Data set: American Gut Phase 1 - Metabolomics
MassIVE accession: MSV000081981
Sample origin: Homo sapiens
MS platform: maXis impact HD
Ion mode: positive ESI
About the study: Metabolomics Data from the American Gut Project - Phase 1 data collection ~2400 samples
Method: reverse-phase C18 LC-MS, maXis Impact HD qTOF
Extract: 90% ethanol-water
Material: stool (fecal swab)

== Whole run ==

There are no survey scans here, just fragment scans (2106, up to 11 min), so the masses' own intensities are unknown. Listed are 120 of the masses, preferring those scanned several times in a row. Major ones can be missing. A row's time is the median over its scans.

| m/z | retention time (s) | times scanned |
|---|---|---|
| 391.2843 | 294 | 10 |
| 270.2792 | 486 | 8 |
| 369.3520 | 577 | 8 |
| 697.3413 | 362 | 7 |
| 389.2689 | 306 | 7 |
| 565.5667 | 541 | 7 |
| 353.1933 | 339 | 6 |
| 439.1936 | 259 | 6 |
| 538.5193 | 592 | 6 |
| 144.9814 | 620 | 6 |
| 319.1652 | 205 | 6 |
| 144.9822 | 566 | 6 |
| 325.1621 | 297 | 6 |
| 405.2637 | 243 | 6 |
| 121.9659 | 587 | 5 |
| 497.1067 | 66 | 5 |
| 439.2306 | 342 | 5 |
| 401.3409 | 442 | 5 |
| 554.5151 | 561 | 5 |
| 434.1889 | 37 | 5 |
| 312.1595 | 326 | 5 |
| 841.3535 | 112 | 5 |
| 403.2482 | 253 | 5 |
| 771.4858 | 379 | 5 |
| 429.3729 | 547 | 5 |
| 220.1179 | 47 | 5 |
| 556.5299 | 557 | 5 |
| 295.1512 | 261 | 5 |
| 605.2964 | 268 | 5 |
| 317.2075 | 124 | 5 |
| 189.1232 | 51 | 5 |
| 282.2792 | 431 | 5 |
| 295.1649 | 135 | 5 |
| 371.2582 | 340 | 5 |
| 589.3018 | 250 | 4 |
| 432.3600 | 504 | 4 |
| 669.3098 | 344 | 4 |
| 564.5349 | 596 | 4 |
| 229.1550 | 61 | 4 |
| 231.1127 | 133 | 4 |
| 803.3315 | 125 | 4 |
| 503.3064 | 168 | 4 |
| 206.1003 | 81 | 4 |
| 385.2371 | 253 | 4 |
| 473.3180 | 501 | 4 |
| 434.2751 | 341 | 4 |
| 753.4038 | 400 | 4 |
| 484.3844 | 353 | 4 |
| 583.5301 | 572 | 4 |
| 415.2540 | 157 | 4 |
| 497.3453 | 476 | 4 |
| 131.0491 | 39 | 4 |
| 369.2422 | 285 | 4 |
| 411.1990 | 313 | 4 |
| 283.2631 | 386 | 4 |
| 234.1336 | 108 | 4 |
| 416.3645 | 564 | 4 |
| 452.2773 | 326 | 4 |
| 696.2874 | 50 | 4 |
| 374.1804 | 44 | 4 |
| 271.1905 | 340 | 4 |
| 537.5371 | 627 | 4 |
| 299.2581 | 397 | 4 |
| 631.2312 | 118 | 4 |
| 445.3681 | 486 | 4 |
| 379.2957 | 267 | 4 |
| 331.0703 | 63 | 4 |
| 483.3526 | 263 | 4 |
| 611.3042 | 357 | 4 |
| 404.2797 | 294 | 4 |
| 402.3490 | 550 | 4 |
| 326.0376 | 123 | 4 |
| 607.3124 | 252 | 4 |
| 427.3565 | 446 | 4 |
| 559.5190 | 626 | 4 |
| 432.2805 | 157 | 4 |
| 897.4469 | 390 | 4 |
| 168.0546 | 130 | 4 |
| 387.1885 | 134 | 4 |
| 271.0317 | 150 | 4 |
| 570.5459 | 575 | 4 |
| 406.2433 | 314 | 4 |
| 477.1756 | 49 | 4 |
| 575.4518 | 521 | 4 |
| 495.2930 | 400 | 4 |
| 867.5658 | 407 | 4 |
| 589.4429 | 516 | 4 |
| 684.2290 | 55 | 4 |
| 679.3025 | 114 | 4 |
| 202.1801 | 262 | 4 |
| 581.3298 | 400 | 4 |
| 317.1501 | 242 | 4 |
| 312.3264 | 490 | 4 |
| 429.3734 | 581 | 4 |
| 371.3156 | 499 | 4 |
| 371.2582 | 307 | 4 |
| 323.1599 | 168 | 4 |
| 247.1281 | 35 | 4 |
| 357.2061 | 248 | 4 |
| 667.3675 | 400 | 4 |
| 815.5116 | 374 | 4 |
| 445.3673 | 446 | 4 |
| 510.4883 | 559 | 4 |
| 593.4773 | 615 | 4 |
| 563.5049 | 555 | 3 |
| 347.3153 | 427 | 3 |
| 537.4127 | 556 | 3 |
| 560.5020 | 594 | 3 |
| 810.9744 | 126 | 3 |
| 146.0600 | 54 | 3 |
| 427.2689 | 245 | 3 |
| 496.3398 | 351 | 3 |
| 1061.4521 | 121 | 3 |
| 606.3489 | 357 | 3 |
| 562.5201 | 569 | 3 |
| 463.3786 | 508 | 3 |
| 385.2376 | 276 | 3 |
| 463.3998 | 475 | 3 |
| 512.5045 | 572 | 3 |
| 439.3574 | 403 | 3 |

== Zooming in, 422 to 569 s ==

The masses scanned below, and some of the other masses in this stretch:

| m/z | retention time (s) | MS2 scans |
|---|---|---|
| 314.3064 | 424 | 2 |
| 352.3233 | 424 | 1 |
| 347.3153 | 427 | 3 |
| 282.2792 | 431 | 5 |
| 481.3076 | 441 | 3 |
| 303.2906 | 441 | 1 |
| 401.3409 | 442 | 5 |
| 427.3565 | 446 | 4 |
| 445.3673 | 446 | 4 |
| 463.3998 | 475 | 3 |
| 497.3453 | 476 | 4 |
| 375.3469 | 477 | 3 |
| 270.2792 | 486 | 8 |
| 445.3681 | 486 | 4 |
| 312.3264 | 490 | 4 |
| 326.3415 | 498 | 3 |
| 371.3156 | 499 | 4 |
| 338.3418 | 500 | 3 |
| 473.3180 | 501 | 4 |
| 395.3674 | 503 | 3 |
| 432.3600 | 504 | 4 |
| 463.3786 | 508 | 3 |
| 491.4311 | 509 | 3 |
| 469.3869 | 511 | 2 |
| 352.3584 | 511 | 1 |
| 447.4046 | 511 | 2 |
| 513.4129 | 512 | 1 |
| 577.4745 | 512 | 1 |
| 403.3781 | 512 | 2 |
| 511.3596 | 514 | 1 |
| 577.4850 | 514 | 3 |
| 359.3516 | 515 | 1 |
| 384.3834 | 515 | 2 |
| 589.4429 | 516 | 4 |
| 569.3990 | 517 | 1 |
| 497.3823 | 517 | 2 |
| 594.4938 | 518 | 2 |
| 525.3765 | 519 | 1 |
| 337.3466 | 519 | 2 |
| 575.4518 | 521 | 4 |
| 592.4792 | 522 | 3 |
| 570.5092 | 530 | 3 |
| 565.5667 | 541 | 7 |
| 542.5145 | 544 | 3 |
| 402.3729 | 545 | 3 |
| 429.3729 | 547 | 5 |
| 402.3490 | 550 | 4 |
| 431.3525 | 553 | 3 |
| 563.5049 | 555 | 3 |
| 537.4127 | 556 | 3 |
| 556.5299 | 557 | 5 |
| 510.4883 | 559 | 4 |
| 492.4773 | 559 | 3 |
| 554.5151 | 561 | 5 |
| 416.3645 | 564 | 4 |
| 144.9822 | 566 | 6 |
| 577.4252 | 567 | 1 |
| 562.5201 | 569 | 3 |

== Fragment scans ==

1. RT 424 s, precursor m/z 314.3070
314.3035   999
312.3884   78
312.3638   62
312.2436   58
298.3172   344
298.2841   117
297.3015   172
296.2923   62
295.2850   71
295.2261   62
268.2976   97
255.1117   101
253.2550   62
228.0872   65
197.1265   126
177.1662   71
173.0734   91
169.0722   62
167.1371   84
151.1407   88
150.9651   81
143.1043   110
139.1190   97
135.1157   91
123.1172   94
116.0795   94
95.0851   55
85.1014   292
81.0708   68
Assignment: Fragments with one fitting formula: 95.0851 C7H11+, 85.1014 C6H13+.

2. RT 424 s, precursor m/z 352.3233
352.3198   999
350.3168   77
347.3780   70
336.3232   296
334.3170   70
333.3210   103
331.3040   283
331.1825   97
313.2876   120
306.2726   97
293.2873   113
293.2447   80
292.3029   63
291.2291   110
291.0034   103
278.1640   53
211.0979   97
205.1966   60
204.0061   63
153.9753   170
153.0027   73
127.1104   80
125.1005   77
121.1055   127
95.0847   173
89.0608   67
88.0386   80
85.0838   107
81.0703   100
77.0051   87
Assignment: Neutral losses: C2H4O2 to 292.3029. Fragments with one fitting formula: 81.0703 C6H9+.

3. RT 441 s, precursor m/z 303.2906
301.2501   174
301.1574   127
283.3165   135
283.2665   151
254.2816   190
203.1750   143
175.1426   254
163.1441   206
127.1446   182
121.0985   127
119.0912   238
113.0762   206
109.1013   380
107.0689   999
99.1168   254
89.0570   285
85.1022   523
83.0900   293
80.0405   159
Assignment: Ion formula probably C18H39O3+. This scan alone may not settle the call.

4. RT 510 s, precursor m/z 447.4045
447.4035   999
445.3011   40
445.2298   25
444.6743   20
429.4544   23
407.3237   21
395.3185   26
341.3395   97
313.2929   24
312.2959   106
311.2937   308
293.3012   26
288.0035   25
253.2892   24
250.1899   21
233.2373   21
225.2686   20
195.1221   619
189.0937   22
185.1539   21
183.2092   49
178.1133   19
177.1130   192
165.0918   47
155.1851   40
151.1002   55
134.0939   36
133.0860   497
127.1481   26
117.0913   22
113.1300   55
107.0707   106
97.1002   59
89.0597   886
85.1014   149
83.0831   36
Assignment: [M+H]+ of C26H54O5; a weak lead is 2-[2-[2-(2-octadecoxyethoxy)ethoxy]ethoxy]ethanol, CCCCCCCCCCCCCCCCCCOCCOCCOCCOCCO or something close to it.
Peak assignments: 85.1014: C6H13+; 97.1002: C7H13+; 107.0707: C4H11O3+; 195.1221: C8H19O5+; 447.4035: precursor

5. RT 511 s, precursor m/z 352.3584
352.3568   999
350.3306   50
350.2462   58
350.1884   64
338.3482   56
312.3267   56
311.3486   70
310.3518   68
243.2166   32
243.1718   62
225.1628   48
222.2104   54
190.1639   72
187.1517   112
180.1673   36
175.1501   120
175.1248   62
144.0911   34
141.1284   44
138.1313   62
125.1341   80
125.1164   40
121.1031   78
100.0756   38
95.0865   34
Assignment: Ion formula probably C23H46NO+. This scan alone may not settle the call.

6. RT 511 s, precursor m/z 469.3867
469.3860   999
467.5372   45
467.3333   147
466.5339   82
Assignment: Appears at about the same time as scan 4, and the two masses fit one molecule, C26H54O5, as [M+H]+ there and [M+Na]+ here. So this ion is probably C26H54NaO5+.

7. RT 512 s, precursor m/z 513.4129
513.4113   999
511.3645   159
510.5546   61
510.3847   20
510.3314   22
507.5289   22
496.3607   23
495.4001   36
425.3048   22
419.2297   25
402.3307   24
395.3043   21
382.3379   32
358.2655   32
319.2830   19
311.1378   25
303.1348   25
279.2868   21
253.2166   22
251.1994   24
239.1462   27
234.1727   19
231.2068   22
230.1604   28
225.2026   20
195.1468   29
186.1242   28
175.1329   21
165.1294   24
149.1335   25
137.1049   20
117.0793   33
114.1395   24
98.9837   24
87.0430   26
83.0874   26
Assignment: Ion formula probably C28H58NaO6+. This ion alone may not settle the call.

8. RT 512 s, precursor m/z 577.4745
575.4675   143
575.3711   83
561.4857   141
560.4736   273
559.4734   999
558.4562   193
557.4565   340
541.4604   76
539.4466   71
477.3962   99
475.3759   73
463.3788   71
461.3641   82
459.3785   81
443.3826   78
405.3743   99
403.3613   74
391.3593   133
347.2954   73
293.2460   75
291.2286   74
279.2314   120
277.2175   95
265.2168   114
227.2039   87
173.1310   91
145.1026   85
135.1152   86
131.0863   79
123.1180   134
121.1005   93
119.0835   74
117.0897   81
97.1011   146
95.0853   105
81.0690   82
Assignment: Fragments with one fitting formula: 121.1005 C9H13+, 97.1011 C7H13+, 95.0853 C7H11+.

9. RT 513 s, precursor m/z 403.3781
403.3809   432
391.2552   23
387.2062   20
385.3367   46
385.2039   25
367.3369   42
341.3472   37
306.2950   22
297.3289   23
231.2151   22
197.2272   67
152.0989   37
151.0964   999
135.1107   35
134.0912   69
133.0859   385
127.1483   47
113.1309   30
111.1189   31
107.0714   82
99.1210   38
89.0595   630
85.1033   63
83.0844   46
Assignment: C24H51O4+; most likely C24H50O4 as [M+H]+. No structure assigned. This scan alone may not settle the call.
Peak assignments: 83.0844: C6H11+; 127.1483: C9H19+; 151.0964: C6H15O4+; 403.3809: precursor
Candidates for C24H50O4 [M+H]+, with the chance of each: 2-[2-(2-octadecoxyethoxy)ethoxy]ethanol, CCCCCCCCCCCCCCCCCCOCCOCCOCCO (0.31); other (0.69)

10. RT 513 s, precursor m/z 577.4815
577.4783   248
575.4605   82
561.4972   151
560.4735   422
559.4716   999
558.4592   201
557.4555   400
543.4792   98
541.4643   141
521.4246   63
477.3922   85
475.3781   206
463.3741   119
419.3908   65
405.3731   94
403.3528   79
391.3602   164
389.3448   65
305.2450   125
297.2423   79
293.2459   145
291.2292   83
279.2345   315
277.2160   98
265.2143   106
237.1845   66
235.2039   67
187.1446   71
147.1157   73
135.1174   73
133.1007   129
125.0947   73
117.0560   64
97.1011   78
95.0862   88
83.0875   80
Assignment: Ion formula C36H65O5+; adduct and structure open. This scan alone may not settle the call.

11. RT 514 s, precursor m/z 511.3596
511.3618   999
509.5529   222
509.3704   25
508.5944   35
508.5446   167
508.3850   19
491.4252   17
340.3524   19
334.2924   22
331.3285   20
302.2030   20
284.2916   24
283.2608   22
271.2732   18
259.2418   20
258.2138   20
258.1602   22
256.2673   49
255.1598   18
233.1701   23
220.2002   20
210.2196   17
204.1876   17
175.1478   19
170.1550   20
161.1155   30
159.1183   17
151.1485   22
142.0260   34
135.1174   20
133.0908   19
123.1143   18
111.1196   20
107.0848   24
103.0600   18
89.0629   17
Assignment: Ion formula probably C27H52NaO7+. This ion alone may not settle the call.

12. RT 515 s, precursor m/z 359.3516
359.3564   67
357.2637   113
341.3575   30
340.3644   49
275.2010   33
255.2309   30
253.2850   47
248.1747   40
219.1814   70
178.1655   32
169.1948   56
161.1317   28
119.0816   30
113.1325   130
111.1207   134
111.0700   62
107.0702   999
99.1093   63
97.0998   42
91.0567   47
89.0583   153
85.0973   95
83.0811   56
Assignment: Ion formula probably C22H47O3+.
Peak assignments: 107.0702: C4H11O3+; 113.1325: C8H17+; 169.1948: C12H25+
Candidates for C22H46O3 [M+H]+, with the chance of each: 1-(2-octadecan-9-yloxyethoxy)ethanol, CCCCCCCCCC(CCCCCCCC)OCCOC(C)O (0.16); 2-methoxy-3-octadecoxypropan-1-ol, CCCCCCCCCCCCCCCCCCOCC(CO)OC (0.12); 4-octadecoxybutane-1,3-diol, CCCCCCCCCCCCCCCCCCOCC(O)CCO (0.09); 2-(2-octadecoxyethoxy)ethanol, CCCCCCCCCCCCCCCCCCOCCOCCO (0.09); 2-[2-(16-methylheptadecoxy)ethoxy]ethanol, CC(C)CCCCCCCCCCCCCCCOCCOCCO (0.06); other (0.48)

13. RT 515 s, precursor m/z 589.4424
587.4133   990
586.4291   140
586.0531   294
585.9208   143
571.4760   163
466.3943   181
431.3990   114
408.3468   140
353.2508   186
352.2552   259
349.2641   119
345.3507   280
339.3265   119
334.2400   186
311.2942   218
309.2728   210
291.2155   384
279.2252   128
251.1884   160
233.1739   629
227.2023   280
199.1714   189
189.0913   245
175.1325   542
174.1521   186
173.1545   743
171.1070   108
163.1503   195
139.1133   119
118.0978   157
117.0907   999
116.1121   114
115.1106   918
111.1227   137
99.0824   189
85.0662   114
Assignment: Fragments with one fitting formula: 118.0978 C4H12N3O+, 117.0907 C6H13O2+.

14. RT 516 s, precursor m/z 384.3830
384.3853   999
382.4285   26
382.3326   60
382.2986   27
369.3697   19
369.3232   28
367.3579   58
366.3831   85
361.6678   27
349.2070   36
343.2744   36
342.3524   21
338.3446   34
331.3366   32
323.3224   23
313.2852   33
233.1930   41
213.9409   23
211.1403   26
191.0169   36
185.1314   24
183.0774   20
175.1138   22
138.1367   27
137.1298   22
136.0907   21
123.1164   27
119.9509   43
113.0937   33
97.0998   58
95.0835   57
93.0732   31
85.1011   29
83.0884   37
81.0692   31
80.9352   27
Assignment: Ion formula probably C24H50NO2+.

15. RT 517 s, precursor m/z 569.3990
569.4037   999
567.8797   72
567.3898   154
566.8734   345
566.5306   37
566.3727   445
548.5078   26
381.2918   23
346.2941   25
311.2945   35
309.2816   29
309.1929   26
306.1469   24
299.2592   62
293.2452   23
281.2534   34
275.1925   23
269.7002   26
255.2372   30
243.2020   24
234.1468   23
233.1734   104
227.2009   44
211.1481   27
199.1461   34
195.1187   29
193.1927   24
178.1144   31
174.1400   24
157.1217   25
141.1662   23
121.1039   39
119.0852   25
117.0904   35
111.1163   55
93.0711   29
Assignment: Fragments with one fitting formula: 157.1217 C9H17O2+, 119.0852 C9H11+, 117.0904 C6H13O2+, 111.1163 C8H15+.

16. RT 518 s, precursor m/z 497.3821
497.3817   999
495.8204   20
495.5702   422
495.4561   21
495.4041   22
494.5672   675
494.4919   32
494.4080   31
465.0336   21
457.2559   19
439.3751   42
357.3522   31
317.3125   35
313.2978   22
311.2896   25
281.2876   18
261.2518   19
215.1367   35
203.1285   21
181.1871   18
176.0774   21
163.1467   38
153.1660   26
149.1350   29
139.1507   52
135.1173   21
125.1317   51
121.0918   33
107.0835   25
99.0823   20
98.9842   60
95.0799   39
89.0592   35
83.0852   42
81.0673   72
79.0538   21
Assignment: Fragments with one fitting formula: 89.0592 C4H9O2+, 83.0852 C6H11+.

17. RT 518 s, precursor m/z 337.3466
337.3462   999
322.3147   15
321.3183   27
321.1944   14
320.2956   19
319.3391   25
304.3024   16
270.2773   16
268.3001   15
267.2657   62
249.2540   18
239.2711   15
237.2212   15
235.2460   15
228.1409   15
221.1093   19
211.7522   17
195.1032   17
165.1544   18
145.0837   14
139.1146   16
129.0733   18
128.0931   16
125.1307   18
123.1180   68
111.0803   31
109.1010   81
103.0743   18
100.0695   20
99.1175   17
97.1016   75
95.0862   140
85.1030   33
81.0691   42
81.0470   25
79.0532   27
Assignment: Ion formula probably C23H45O+. This scan alone may not settle the call.

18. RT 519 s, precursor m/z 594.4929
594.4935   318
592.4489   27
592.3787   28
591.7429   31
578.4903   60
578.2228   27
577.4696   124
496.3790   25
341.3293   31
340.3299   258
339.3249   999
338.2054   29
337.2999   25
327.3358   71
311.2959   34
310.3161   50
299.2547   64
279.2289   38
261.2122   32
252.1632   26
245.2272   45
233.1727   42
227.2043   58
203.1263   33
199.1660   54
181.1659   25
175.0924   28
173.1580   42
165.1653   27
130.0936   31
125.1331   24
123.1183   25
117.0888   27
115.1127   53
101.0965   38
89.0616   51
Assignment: Ion formula probably C32H68NO8+. This ion alone may not settle the call. Much of the strong signal is not assigned to this ion.

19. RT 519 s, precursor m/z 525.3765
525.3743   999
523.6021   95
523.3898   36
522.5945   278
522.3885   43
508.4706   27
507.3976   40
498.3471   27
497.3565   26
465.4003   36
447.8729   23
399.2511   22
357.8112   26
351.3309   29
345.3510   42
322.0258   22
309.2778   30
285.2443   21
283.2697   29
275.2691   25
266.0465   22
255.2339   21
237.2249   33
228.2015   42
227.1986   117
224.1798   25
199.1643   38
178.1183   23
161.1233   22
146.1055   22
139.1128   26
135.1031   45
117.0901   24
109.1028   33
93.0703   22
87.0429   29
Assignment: Ion formula C28H54NaO7+; adduct and structure open. This ion alone may not settle the call.

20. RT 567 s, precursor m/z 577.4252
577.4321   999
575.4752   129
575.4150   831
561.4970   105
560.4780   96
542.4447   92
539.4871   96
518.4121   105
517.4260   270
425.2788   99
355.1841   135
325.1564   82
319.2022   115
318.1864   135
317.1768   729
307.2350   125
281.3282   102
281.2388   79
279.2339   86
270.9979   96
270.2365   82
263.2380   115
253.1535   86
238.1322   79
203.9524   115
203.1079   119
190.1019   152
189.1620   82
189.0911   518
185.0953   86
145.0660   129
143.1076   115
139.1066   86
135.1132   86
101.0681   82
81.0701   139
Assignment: Fragments with one fitting formula: 135.1132 C5H15N2O2+, 81.0701 C6H9+.

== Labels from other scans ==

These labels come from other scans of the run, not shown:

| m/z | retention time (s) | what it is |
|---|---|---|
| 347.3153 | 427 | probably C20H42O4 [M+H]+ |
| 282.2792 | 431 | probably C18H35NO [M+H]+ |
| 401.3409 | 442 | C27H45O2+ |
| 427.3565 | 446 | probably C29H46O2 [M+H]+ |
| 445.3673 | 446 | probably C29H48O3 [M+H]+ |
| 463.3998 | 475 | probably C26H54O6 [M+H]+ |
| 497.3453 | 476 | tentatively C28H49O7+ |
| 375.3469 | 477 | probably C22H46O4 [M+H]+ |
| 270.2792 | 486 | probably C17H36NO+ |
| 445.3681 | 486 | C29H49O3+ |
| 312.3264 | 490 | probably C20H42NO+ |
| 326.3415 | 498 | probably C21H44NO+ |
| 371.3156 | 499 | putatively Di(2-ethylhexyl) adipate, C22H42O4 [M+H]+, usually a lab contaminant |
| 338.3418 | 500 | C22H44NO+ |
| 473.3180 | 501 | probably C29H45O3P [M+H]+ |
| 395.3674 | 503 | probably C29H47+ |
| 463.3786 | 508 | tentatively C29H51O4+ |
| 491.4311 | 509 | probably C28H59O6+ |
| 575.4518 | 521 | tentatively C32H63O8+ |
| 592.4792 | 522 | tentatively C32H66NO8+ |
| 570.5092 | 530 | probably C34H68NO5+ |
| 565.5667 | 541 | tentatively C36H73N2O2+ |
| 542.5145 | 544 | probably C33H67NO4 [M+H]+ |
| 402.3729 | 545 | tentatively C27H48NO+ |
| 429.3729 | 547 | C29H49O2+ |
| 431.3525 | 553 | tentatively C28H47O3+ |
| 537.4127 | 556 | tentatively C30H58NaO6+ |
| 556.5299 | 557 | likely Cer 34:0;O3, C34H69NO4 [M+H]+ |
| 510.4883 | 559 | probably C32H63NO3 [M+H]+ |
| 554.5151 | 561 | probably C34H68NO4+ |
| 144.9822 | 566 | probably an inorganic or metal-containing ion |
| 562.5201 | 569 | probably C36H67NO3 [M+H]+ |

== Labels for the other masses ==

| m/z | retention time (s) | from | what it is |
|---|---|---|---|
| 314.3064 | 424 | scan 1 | unlabelled |
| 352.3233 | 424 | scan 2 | unlabelled |
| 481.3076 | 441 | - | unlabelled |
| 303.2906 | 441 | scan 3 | tentatively C18H39O3+ |
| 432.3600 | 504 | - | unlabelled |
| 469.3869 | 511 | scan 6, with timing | probably [M+Na]+ of the molecule that gives 447.4046 (C26H54O5), usually a lab contaminant |
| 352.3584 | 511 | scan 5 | tentatively C23H46NO+ |
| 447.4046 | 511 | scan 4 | tentatively 2-[2-[2-(2-octadecoxyethoxy)ethoxy]ethoxy]ethanol or an isomer, C26H54O5 [M+H]+, usually a lab contaminant |
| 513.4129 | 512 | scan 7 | tentatively C28H58NaO6+ |
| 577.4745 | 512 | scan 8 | unlabelled |
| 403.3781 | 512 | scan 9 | probably C24H50O4 [M+H]+ |
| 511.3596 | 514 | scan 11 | tentatively C27H52NaO7+ |
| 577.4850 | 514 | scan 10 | probably C36H65O5+ |
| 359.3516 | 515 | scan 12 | tentatively C22H47O3+ |
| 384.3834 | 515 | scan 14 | tentatively C24H50NO2+ |
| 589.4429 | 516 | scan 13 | unlabelled |
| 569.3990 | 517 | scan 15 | unlabelled |
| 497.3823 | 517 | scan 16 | unlabelled |
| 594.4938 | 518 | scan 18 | tentatively C32H68NO8+ (the spectrum may be mixed) |
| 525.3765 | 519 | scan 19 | probably C28H54NaO7+ |
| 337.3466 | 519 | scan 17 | tentatively C23H45O+ |
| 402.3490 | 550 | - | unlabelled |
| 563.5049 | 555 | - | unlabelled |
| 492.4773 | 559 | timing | probably [M+H-H2O]+ of the molecule that gives 510.4883 (C32H63NO3) |
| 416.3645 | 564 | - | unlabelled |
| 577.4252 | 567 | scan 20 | unlabelled |

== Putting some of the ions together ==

- At 511 s, 2 masses probably come from one molecule, tentatively 2-[2-[2-(2-octadecoxyethoxy)ethoxy]ethoxy]ethanol or an isomer (C26H54O5), usually a lab contaminant: 447.4046 [M+H]+ and 469.3869 [M+Na]+.
- At 559 s, 2 masses probably come from one molecule, C32H63NO3: 510.4883 [M+H]+ and 492.4773 [M+H-H2O]+.